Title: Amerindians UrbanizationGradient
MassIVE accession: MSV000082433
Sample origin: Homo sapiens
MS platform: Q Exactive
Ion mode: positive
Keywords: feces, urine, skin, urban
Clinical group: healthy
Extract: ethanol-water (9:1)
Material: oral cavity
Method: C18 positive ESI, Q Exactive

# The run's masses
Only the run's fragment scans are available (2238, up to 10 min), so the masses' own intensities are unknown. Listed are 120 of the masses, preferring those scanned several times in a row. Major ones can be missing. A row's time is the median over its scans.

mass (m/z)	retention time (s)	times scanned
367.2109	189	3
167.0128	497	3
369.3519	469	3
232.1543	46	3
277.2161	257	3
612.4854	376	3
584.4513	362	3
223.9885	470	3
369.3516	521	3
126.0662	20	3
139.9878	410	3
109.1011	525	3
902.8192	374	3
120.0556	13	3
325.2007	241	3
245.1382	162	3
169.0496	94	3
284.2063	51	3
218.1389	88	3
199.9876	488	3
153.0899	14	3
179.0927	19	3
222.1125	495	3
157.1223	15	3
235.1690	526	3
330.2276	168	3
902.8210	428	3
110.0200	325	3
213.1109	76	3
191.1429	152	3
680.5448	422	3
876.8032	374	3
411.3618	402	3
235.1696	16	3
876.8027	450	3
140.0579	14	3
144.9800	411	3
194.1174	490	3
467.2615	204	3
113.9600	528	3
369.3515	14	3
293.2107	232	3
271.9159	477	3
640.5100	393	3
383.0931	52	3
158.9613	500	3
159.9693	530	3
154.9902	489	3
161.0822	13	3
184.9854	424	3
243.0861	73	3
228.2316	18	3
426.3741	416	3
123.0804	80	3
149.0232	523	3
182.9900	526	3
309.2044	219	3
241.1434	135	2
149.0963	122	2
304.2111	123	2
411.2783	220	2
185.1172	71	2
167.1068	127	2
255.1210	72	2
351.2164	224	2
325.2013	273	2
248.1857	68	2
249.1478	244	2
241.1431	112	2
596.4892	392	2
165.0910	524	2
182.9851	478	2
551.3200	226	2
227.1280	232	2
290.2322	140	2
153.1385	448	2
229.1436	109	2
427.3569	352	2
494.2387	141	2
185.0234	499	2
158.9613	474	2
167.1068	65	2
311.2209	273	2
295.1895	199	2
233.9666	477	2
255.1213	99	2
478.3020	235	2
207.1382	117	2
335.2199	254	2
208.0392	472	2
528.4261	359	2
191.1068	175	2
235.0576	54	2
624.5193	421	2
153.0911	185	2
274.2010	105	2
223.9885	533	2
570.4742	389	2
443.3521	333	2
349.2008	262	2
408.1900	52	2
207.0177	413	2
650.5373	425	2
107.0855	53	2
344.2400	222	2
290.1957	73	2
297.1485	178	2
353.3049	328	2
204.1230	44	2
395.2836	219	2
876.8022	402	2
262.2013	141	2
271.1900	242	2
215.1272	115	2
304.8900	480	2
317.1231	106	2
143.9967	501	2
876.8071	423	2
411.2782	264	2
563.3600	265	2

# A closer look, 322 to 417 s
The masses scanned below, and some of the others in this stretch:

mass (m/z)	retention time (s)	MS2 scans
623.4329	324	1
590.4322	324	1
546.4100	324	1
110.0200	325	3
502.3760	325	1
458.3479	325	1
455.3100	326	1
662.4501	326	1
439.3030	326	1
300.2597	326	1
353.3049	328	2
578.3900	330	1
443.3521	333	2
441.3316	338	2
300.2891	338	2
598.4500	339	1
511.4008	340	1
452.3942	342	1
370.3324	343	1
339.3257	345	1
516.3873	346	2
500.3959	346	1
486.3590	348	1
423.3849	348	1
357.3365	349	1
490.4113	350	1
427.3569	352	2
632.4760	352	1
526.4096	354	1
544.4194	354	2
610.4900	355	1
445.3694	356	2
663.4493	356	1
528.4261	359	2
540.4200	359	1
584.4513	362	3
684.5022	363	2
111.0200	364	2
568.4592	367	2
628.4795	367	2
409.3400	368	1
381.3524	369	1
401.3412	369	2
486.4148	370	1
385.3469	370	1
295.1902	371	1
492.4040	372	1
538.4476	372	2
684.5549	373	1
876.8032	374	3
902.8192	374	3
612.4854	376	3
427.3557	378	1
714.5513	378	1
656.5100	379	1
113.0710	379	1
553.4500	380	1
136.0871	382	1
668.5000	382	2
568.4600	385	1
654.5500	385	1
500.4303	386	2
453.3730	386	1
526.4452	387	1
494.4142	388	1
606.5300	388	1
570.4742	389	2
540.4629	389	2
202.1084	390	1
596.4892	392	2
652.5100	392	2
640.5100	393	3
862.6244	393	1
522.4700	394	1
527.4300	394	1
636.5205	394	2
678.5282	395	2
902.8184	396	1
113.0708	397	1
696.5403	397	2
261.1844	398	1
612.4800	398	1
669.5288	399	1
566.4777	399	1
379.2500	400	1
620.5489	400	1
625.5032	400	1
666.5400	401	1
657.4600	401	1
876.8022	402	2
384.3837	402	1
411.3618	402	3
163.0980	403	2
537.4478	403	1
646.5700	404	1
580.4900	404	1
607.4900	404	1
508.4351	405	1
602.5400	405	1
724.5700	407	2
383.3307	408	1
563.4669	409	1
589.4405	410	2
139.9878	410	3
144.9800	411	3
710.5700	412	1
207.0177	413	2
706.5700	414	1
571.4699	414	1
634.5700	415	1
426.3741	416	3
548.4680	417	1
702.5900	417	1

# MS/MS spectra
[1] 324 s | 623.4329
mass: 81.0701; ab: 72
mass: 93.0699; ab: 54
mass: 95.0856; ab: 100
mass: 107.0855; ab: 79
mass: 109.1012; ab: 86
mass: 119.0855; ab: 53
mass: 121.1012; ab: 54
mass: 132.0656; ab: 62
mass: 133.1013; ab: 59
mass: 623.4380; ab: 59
Small ions: 132.0656 C5H10NO3+, 119.0855 C9H11+, 109.1012 C8H13+, 107.0855 C8H11+, 95.0856 C7H11+, 93.0699 C7H9+, 81.0701 C6H9+. No formula scored well. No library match.

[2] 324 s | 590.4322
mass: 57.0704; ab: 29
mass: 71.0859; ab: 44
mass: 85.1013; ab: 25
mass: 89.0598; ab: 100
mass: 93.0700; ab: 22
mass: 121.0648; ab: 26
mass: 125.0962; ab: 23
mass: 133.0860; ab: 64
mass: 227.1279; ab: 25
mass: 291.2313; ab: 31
Small ions: 121.0648 C8H9O+, 93.0700 C7H9+, 89.0598 C4H9O2+, 85.1013 C6H13+, 71.0859 C5H11+, 57.0704 C4H9+. No formula scored well. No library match.

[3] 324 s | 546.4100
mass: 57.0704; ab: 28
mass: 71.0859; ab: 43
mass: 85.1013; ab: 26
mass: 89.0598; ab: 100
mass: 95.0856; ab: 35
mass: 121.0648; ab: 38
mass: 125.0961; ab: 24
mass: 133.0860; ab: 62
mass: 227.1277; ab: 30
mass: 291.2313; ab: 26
Small ions: 121.0648 C8H9O+, 95.0856 C7H11+, 89.0598 C4H9O2+, 85.1013 C6H13+, 71.0859 C5H11+, 57.0704 C4H9+. No formula scored well. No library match.

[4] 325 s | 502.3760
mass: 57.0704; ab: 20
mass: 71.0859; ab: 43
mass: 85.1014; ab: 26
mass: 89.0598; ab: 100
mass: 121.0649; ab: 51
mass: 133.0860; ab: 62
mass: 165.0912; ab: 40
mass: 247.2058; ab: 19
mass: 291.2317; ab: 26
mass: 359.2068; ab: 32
Tentatively CCCCCCCCCc1ccc(OCCOCCOCCOCCOCCOCCO)cc1 or a related isomer (C27H48O7, [M+NH4]+).
Annotated peaks: 57.0704: C4H9+ | 71.0859: C5H11+ | 85.1014: C6H13+ | 121.0649: C8H9O+ | 165.0912: C10H13O2+ | 247.2058: C17H27O+ | 359.2068: C18H31O7+
Ranked candidates for C27H48O7 [M+NH4]+: 19% CCCCCCCCCc1ccc(OCCOCCOCCOCCOCCOCCO)cc1 | 6% CCCCCCC(C)(C)c1ccc(OCCOCCOCCOCCOCCOCCO)cc1 | 3% CCCCCCCCCc1ccccc1OCCOCCOCCOCCOCCOCCO | 72% not listed

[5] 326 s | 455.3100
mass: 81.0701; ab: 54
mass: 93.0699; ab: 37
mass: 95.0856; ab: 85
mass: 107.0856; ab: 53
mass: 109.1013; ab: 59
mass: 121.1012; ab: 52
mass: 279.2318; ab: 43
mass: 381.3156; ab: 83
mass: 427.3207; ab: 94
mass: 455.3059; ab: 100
Small ions: 109.1013 C8H13+, 107.0856 C8H11+, 95.0856 C7H11+, 93.0699 C7H9+, 81.0701 C6H9+. No formula scored well. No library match.

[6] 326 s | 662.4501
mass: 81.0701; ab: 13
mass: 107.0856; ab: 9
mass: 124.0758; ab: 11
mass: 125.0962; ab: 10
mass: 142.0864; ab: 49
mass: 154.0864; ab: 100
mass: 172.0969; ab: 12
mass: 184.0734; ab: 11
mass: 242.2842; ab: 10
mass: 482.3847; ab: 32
Small ions: 172.0969 C8H14NO3+, 154.0864 C8H12NO2+, 142.0864 C7H12NO2+, 124.0758 C7H10NO+, 107.0856 C8H11+, 81.0701 C6H9+. Candidate ion formulas, none certain: C34H64NO11+, score 0.12. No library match.

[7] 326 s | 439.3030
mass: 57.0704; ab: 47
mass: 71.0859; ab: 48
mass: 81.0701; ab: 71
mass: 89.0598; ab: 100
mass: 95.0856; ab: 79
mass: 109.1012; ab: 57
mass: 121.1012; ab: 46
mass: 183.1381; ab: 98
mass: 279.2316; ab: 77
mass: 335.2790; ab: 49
Small ions: 109.1012 C8H13+, 95.0856 C7H11+, 89.0598 C4H9O2+, 81.0701 C6H9+, 71.0859 C5H11+, 57.0704 C4H9+. Candidate ion formulas, none certain: C23H44NaO6+, score 0.10. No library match. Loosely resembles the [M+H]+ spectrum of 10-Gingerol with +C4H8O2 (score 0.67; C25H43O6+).

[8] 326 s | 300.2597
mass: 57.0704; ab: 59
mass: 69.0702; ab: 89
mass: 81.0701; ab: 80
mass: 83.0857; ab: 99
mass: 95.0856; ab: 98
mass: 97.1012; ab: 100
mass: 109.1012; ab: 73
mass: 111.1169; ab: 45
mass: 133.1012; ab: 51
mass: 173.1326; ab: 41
Small ions: 97.1012 C7H13+, 95.0856 C7H11+, 83.0857 C6H11+, 81.0701 C6H9+, 69.0702 C5H9+, 57.0704 C4H9+. No formula scored well. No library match.

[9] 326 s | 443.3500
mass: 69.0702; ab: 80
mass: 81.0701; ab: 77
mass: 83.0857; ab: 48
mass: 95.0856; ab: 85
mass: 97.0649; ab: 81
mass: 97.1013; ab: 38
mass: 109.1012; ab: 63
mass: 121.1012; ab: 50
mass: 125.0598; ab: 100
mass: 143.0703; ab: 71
Ion formula probably C29H47O3+. A better scan would help confirm this.
Annotated peaks: 69.0702: C5H9+ | 81.0701: C6H9+ | 83.0857: C6H11+ | 95.0856: C7H11+ | 97.0649: C6H9O+ | 97.1013: C7H13+ | 109.1012: C8H13+ | 125.0598: C7H9O2+ | 143.0703: C7H11O3+

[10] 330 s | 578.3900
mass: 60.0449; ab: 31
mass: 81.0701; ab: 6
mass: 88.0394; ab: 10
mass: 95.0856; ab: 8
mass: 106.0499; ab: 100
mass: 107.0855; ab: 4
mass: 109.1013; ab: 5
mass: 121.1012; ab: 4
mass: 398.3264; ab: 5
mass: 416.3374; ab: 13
Mass differences fit C6H10O5 to 416.3374. Candidate ion formulas, none certain: C29H56NO10+, score 0.60. Under C29H56NO10+: fragment formulas: 416.3374 C23H46NO5+, 398.3264 C23H44NO4+, 109.1013 C8H13+, 107.0855 C8H11+, 95.0856 C7H11+, 81.0701 C6H9+. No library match.

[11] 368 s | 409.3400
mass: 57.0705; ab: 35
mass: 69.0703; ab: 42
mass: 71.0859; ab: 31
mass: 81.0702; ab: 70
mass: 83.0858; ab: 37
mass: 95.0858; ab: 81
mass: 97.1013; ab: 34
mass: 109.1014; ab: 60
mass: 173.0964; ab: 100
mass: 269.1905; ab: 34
Small ions: 109.1014 C8H13+, 97.1013 C7H13+, 95.0858 C7H11+, 83.0858 C6H11+, 81.0702 C6H9+, 71.0859 C5H11+, 69.0703 C5H9+, 57.0705 C4H9+. No formula scored well. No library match.

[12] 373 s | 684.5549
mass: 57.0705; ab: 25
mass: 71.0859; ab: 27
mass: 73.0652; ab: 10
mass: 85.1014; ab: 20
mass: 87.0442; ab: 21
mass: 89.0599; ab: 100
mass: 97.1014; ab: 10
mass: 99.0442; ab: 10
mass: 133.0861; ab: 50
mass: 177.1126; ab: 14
Small ions: 99.0442 C5H7O2+, 97.1014 C7H13+, 89.0599 C4H9O2+, 87.0442 C4H7O2+, 85.1014 C6H13+, 73.0652 C4H9O+, 71.0859 C5H11+, 57.0705 C4H9+. No formula scored well. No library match.

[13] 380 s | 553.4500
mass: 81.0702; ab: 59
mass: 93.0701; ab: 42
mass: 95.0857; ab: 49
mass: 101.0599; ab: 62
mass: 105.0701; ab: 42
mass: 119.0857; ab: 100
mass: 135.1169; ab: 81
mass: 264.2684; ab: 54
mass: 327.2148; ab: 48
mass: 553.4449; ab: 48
Small ions: 119.0857 C9H11+, 105.0701 C8H9+, 101.0599 C5H9O2+, 95.0857 C7H11+, 93.0701 C7H9+, 81.0702 C6H9+. No formula scored well. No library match.

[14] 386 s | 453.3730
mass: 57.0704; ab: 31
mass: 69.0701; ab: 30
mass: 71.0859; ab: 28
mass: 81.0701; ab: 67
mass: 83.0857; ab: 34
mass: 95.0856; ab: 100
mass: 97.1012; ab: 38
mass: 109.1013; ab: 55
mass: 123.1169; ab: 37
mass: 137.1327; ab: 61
Composition C31H49O2+; not identified further.
Annotated peaks: 57.0704: C4H9+ | 69.0701: C5H9+ | 71.0859: C5H11+ | 81.0701: C6H9+ | 83.0857: C6H11+ | 95.0856: C7H11+ | 97.1012: C7H13+ | 109.1013: C8H13+ | 123.1169: C9H15+ | 137.1327: C10H17+

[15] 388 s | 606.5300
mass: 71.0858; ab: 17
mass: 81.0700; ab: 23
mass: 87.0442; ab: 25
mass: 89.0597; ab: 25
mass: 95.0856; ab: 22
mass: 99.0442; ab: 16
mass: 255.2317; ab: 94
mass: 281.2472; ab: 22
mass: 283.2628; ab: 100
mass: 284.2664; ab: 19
Likely formula C34H68O7 ([M+NH4]+, ion C34H72NO7+).
Annotated peaks: 71.0858: C5H11+ | 81.0700: C6H9+ | 87.0442: C4H7O2+ | 95.0856: C7H11+ | 99.0442: C5H7O2+ | 255.2317: C16H31O2+ | 281.2472: C18H33O2+ | 283.2628: C18H35O2+
Ranked candidates for C34H68O7 [M+NH4]+: 9% CCCCCCCCCCCCCC(=O)OCCOCCOCCOCCOCCOCCCCCCCCCC (in silico) | 5% CCCCCCCCCCCCCCCC(=O)OCCOCCOCCOCCOCCOCCCCCCCC | 86% not listed

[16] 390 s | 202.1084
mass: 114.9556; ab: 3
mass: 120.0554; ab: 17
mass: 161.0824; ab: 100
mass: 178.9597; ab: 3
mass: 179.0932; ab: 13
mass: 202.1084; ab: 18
Composition C10H12N5+; not identified further.
Annotated peaks: 120.0554: C6H6N3+ loss of C4H6N2 | 161.0824: C8H9N4+ loss of C2H3N | 202.1084: precursor

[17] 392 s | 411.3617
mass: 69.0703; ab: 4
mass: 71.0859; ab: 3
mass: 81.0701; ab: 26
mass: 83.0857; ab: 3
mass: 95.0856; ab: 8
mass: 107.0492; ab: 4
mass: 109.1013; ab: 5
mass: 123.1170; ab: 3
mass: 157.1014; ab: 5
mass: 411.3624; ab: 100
Composition C29H47O+; not identified further.
Annotated peaks: 69.0703: C5H9+ | 71.0859: C5H11+ | 81.0701: C6H9+ | 83.0857: C6H11+ | 95.0856: C7H11+ | 107.0492: C7H7O+ | 109.1013: C8H13+ | 123.1170: C9H15+ | 157.1014: C12H13+ | 411.3624: precursor

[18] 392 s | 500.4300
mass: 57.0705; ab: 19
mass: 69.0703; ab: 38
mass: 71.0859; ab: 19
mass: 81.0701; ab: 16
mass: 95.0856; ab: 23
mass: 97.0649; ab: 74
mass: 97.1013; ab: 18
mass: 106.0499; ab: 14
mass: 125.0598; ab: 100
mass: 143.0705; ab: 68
Precursor ion composition C29H58NO5+; no structure assigned.
Annotated peaks: 57.0705: C4H9+ | 69.0703: C5H9+ | 71.0859: C5H11+ | 81.0701: C6H9+ | 95.0856: C7H11+ | 97.0649: C6H9O+ | 97.1013: C7H13+ | 125.0598: C7H9O2+ | 143.0705: C7H11O3+

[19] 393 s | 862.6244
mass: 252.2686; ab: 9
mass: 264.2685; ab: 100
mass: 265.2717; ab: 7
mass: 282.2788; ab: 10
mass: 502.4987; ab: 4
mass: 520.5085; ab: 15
Hex2Cer 18:1;O2/16:0, C46H87NO13, [M+H]+ (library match).
Annotated peaks: 252.2686: C17H34N+ | 264.2685: C18H34N+ | 282.2788: C18H36NO+ | 502.4987: C34H64NO+ | 520.5085: C34H66NO2+

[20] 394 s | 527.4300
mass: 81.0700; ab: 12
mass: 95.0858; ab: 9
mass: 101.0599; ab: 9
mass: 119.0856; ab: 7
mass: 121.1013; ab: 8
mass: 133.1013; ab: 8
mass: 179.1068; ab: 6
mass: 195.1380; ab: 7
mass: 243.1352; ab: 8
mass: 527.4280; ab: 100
Candidate ion formulas, none certain: C31H59O6+, score 0.87. The first would be C31H58O6 as [M+H]+. Under C31H59O6+: peaks explained: 195.1380 C12H19O2+, 179.1068 C11H15O2+, 119.0856 C9H11+, 101.0599 C5H9O2+, 95.0858 C7H11+, 81.0700 C6H9+. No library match.

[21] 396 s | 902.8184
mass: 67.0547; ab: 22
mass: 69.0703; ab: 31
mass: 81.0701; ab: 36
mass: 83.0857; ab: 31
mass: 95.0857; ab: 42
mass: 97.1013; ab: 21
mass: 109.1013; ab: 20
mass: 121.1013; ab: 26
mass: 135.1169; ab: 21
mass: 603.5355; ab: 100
[M+NH4]+ of TG 54:3, C57H104O6 (rule-based lipid annotation).
Annotated peaks: 67.0547: C5H7+ | 69.0703: C5H9+ | 81.0701: C6H9+ | 83.0857: C6H11+ | 95.0857: C7H11+ | 97.1013: C7H13+ | 109.1013: C8H13+ | 603.5355: C39H71O4+

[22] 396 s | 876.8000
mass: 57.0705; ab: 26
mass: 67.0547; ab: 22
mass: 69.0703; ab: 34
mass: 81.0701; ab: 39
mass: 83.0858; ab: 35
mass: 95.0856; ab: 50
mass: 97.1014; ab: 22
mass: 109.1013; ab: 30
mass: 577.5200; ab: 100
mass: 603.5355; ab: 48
Lipid: TG 52:2 (C55H102O6, [M+NH4]+).
Annotated peaks: 57.0705: C4H9+ | 67.0547: C5H7+ | 69.0703: C5H9+ | 81.0701: C6H9+ | 83.0858: C6H11+ | 95.0856: C7H11+ | 97.1014: C7H13+ | 109.1013: C8H13+ | 577.5200: C37H69O4+ | 603.5355: C39H71O4+

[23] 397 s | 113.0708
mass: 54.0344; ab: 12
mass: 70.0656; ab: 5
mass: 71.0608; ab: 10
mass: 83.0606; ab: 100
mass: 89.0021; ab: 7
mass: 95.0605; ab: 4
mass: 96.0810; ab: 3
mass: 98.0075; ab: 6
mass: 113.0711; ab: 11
Composition C5H9N2O+; not identified further.
Annotated peaks: 54.0344: C3H4N+ loss of C2H5NO | 70.0656: C4H8N+ loss of HNCO | 71.0608: C3H7N2+ loss of C2H2O | 83.0606: C4H7N2+ loss of CH2O | 113.0711: precursor
Ranked candidates for C5H8N2O [M+H]+: 24% 2H-pyrimidin-1-ylmethanol, OCN1C=CC=NC1 | 3% N#CCCN1COC1 (in silico) | 73% not listed

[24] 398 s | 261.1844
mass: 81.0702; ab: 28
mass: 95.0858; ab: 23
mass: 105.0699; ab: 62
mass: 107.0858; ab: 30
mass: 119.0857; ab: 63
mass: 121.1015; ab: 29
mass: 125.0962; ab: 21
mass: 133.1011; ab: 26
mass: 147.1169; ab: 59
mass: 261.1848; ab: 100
Composition C17H25O2+; not identified further.
Annotated peaks: 81.0702: C6H9+ | 95.0858: C7H11+ | 105.0699: C8H9+ | 107.0858: C8H11+ | 119.0857: C9H11+ | 147.1169: C11H15+ | 261.1848: precursor

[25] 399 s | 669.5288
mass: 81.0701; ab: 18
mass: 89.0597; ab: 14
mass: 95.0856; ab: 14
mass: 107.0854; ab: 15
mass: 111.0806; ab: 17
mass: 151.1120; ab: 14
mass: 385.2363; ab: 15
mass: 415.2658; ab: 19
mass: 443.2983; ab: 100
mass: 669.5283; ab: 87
Small ions: 151.1120 C10H15O+, 111.0806 C7H11O+, 107.0854 C8H11+, 95.0856 C7H11+, 89.0597 C4H9O2+, 81.0701 C6H9+. No formula scored well. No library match.

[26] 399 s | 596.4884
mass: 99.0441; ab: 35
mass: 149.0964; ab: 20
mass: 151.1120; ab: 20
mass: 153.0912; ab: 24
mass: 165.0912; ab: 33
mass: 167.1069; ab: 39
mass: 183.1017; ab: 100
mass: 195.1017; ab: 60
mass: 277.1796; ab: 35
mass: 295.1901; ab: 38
Likely formula C35H62O6 ([M+NH4]+, ion C35H66NO6+).
Annotated peaks: 99.0441: C5H7O2+ | 149.0964: C10H13O+ | 151.1120: C10H15O+ | 153.0912: C9H13O2+ | 165.0912: C10H13O2+ | 167.1069: C10H15O2+ | 183.1017: C10H15O3+ | 195.1017: C11H15O3+ | 277.1796: C17H25O3+ | 295.1901: C17H27O4+

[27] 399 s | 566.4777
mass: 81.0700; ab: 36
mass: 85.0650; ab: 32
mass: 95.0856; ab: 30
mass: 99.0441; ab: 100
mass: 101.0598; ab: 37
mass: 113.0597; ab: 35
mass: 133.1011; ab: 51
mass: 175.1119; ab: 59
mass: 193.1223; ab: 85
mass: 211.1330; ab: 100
Candidate ion formulas, none certain: C34H64NO5+, score 0.88. The first would be C34H60O5 as [M+NH4]+. Under C34H64NO5+: assigned ions: 211.1330 C12H19O3+, 193.1223 C12H17O2+, 175.1119 C12H15O+, 113.0597 C6H9O2+, 101.0598 C5H9O2+, 99.0441 C5H7O2+, 95.0856 C7H11+, 85.0650 C5H9O+, 81.0700 C6H9+. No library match.

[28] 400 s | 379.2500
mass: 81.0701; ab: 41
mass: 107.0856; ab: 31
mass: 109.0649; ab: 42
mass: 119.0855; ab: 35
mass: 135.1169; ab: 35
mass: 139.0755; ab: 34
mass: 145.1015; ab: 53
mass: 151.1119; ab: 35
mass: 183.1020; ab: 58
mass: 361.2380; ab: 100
Ion formula probably C22H35O5+.
Annotated peaks: 81.0701: C6H9+ | 107.0856: C8H11+ | 109.0649: C7H9O+ | 119.0855: C9H11+ | 139.0755: C8H11O2+ | 145.1015: C11H13+ | 151.1119: C10H15O+ | 183.1020: C10H15O3+ | 361.2380: C22H33O4+ loss of H2O

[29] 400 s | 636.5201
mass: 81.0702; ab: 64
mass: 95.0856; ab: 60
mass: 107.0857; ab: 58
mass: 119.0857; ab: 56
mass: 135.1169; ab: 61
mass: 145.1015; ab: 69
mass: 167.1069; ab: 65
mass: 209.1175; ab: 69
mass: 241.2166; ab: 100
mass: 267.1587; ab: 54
Ion formula probably C38H70NO6+. A better scan would help confirm this.
Annotated peaks: 81.0702: C6H9+ | 95.0856: C7H11+ | 107.0857: C8H11+ | 119.0857: C9H11+ | 145.1015: C11H13+ | 167.1069: C10H15O2+ | 209.1175: C12H17O3+ | 241.2166: C15H29O2+ | 267.1587: C15H23O4+

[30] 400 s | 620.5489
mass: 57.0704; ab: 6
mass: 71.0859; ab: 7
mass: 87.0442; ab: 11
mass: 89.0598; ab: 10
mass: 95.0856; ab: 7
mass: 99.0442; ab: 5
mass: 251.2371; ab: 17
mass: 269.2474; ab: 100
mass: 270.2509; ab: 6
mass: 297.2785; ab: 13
Ion formula probably C36H75KN3O2+. Another ion of the same compound would help confirm this.
Annotated peaks: 57.0704: C4H9+ | 71.0859: C5H11+ | 87.0442: C4H7O2+ | 95.0856: C7H11+ | 99.0442: C5H7O2+ | 251.2371: C17H31O+ | 269.2474: C17H33O2+ | 297.2785: C19H37O2+

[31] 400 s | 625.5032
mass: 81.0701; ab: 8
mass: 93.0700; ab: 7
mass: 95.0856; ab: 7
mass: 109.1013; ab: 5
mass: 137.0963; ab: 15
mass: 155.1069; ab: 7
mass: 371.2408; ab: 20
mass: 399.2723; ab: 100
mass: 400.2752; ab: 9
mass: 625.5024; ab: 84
Small ions: 155.1069 C9H15O2+, 137.0963 C9H13O+, 109.1013 C8H13+, 95.0856 C7H11+, 93.0700 C7H9+, 81.0701 C6H9+. No formula scored well. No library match.

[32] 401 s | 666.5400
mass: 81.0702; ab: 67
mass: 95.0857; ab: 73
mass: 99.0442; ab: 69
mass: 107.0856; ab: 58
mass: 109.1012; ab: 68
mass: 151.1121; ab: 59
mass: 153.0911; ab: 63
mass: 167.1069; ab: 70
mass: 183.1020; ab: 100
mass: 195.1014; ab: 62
Small ions: 151.1121 C10H15O+, 109.1012 C8H13+, 107.0856 C8H11+, 99.0442 C5H7O2+, 95.0857 C7H11+, 81.0702 C6H9+. No formula scored well. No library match.

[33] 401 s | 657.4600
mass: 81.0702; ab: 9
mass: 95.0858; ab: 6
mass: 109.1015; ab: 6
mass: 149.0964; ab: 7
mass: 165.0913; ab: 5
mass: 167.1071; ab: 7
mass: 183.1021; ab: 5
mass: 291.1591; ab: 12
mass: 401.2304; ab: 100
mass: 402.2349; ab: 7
Candidate ion formulas, none certain: C35H66N2O7P+, score 0.64. The first would be C35H65N2O7P as [M+H]+. Under C35H66N2O7P+: fragment formulas: 291.1591 C17H23O4+, 183.1021 C10H15O3+, 167.1071 C10H15O2+, 165.0913 C10H13O2+, 149.0964 C10H13O+, 109.1015 C8H13+, 95.0858 C7H11+, 81.0702 C6H9+. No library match.

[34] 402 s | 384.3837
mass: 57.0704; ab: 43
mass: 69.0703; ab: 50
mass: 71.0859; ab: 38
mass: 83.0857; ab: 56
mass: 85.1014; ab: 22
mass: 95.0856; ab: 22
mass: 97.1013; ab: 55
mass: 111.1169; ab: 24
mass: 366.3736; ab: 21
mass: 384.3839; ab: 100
Composition C24H50NO2+; not identified further.
Annotated peaks: 57.0704: C4H9+ | 69.0703: C5H9+ | 71.0859: C5H11+ | 83.0857: C6H11+ | 85.1014: C6H13+ | 95.0856: C7H11+ | 97.1013: C7H13+ | 111.1169: C8H15+ | 366.3736: C24H48NO+ loss of H2O | 384.3839: precursor

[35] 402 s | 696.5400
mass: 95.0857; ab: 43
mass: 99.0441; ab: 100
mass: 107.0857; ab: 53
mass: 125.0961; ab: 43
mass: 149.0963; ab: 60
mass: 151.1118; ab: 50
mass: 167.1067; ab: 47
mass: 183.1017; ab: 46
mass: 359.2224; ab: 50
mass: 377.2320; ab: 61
Ion formula probably C40H74NO8+. Another ion of the same compound would help confirm this.
Annotated peaks: 95.0857: C7H11+ | 99.0441: C5H7O2+ | 107.0857: C8H11+ | 149.0963: C10H13O+ | 151.1118: C10H15O+ | 167.1067: C10H15O2+ | 183.1017: C10H15O3+ | 359.2224: C22H31O4+ | 377.2320: C22H33O5+

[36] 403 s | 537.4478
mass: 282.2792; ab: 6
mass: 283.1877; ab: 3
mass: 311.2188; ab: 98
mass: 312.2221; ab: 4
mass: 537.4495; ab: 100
Candidate ion formulas, none certain: C28H61N2O7+, score 0.13. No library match.

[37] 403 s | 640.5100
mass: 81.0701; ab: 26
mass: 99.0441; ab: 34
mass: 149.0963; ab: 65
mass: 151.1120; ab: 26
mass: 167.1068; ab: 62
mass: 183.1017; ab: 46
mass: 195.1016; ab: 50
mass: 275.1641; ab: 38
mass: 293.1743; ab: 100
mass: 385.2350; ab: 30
Small ions: 151.1120 C10H15O+, 149.0963 C10H13O+, 99.0441 C5H7O2+, 81.0701 C6H9+. No formula scored well. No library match.

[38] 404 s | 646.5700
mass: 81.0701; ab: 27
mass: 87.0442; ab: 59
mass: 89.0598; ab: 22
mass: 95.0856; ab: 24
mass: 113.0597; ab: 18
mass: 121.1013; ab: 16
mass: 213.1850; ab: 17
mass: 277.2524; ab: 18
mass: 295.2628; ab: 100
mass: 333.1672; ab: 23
Small ions: 113.0597 C6H9O2+, 95.0856 C7H11+, 89.0598 C4H9O2+, 87.0442 C4H7O2+, 81.0701 C6H9+. No formula scored well. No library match.

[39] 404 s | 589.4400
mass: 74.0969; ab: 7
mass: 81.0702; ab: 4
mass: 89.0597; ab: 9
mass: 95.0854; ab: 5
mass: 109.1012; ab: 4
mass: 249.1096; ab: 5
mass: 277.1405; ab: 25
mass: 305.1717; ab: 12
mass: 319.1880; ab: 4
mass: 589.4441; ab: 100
Small ions: 109.1012 C8H13+, 95.0854 C7H11+, 89.0597 C4H9O2+, 81.0702 C6H9+, 74.0969 C4H12N+. No formula scored well. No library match.

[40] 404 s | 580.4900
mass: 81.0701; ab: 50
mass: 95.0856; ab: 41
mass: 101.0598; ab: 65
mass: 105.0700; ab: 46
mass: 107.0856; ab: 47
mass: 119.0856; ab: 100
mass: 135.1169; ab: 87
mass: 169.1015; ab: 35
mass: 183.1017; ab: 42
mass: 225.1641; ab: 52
Ion formula probably C33H67NNaO5+. Another ion of the same compound would help confirm this.
Annotated peaks: 81.0701: C6H9+ | 95.0856: C7H11+ | 101.0598: C5H9O2+ | 105.0700: C8H9+ | 107.0856: C8H11+ | 119.0856: C9H11+ | 169.1015: C13H13+ | 183.1017: C10H15O3+ | 225.1641: C17H21+

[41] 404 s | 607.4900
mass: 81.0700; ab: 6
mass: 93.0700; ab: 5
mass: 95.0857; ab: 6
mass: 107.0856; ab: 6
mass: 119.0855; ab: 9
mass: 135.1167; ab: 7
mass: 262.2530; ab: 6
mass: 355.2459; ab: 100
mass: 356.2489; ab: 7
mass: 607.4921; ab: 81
Ion formula probably C37H67O6+. A better scan would help confirm this.

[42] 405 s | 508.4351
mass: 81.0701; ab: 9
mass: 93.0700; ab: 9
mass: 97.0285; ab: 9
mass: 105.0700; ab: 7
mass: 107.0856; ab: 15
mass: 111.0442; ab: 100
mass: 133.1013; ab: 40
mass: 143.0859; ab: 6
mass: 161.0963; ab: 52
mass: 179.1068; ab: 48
Ion formula probably C31H58NO4+.
Annotated peaks: 81.0701: C6H9+ | 93.0700: C7H9+ | 97.0285: C5H5O2+ | 105.0700: C8H9+ | 107.0856: C8H11+ | 111.0442: C6H7O2+ | 143.0859: C11H11+ | 161.0963: C11H13O+ | 179.1068: C11H15O2+

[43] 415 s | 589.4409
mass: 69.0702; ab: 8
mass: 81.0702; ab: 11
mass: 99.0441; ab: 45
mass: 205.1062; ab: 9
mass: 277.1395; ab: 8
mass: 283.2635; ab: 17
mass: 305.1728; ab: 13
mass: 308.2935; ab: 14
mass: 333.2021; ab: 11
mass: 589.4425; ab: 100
Small ions: 99.0441 C5H7O2+, 81.0702 C6H9+, 69.0702 C5H9+. No formula scored well. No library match.

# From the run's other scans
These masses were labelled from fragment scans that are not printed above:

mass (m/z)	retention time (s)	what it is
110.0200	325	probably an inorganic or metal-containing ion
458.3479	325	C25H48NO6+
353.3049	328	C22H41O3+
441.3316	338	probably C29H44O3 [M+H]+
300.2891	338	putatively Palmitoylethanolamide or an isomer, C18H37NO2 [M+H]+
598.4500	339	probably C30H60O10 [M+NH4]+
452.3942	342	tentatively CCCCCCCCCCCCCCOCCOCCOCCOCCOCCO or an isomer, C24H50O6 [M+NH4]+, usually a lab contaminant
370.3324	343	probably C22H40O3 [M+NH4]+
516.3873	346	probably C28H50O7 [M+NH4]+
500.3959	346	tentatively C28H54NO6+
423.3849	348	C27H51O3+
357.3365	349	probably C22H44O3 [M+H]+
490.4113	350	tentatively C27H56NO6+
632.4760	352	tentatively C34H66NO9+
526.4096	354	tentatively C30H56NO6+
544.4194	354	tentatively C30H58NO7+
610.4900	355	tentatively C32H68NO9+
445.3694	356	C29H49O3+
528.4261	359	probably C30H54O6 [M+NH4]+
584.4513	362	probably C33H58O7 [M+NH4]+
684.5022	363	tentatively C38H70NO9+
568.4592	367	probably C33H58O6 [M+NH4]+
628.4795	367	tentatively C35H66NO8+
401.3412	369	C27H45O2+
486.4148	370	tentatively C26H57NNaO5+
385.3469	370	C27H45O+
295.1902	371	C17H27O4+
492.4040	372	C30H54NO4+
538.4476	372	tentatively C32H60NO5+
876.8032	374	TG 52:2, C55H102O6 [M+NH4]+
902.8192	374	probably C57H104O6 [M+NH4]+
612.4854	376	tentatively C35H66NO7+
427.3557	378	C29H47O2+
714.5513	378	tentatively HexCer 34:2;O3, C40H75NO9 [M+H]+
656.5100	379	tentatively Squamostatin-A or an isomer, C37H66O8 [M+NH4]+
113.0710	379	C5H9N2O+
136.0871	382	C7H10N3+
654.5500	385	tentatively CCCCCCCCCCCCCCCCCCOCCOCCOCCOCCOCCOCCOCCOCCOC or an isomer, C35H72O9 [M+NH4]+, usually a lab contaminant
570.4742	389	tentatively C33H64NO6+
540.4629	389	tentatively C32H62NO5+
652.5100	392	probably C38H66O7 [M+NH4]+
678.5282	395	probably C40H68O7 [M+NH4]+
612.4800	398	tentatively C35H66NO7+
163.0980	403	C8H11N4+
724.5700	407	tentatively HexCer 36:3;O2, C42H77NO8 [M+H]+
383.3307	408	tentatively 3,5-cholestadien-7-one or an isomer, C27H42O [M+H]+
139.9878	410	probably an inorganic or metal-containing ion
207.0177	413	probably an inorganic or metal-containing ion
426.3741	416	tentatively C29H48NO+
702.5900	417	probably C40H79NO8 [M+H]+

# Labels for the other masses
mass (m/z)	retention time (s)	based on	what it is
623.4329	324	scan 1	no label
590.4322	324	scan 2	no label
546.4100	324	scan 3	no label
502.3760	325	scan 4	tentatively CCCCCCCCCc1ccc(OCCOCCOCCOCCOCCOCCO)cc1 or an isomer, C27H48O7 [M+NH4]+, usually a lab contaminant
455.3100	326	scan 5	no label
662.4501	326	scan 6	no label
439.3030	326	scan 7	no label
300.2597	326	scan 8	no label
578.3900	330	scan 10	no label
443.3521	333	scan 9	tentatively C29H47O3+
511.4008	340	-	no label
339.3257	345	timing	probably [M+H-H2O]+ of the molecule that gives 357.3365 (C22H44O3)
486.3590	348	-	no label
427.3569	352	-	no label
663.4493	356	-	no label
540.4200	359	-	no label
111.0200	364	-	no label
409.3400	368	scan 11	no label
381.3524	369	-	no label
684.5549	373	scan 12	no label
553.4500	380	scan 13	no label
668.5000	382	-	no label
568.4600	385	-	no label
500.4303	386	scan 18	C29H58NO5+
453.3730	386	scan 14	C31H49O2+
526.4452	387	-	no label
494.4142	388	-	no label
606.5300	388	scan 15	probably C34H68O7 [M+NH4]+
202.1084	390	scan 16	C10H12N5+
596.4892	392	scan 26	probably C35H62O6 [M+NH4]+
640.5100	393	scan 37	no label
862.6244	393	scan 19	putatively Hex2Cer 18:1;O2/16:0, C46H87NO13 [M+H]+
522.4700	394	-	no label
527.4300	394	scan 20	no label
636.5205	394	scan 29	tentatively C38H70NO6+
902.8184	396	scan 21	TG 54:3, C57H104O6 [M+NH4]+
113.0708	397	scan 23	C5H9N2O+
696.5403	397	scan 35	tentatively C40H74NO8+
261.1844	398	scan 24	C17H25O2+
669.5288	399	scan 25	no label
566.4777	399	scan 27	no label
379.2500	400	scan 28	tentatively C22H35O5+
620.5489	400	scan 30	tentatively C36H75KN3O2+
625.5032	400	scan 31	no label
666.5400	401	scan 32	no label
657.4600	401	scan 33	no label
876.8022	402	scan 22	TG 52:2, C55H102O6 [M+NH4]+
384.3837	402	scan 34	C24H50NO2+
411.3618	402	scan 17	C29H47O+
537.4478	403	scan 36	no label
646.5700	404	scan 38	no label
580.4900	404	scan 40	tentatively C33H67NNaO5+
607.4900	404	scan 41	tentatively C37H67O6+
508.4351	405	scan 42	tentatively C31H58NO4+
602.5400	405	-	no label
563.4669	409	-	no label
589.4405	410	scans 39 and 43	no label
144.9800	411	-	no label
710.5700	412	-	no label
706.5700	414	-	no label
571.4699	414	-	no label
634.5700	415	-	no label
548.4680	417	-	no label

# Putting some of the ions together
- At 349 s, 2 masses probably come from one molecule, C22H44O3: 357.3365 [M+H]+ and 339.3257 [M+H-H2O]+.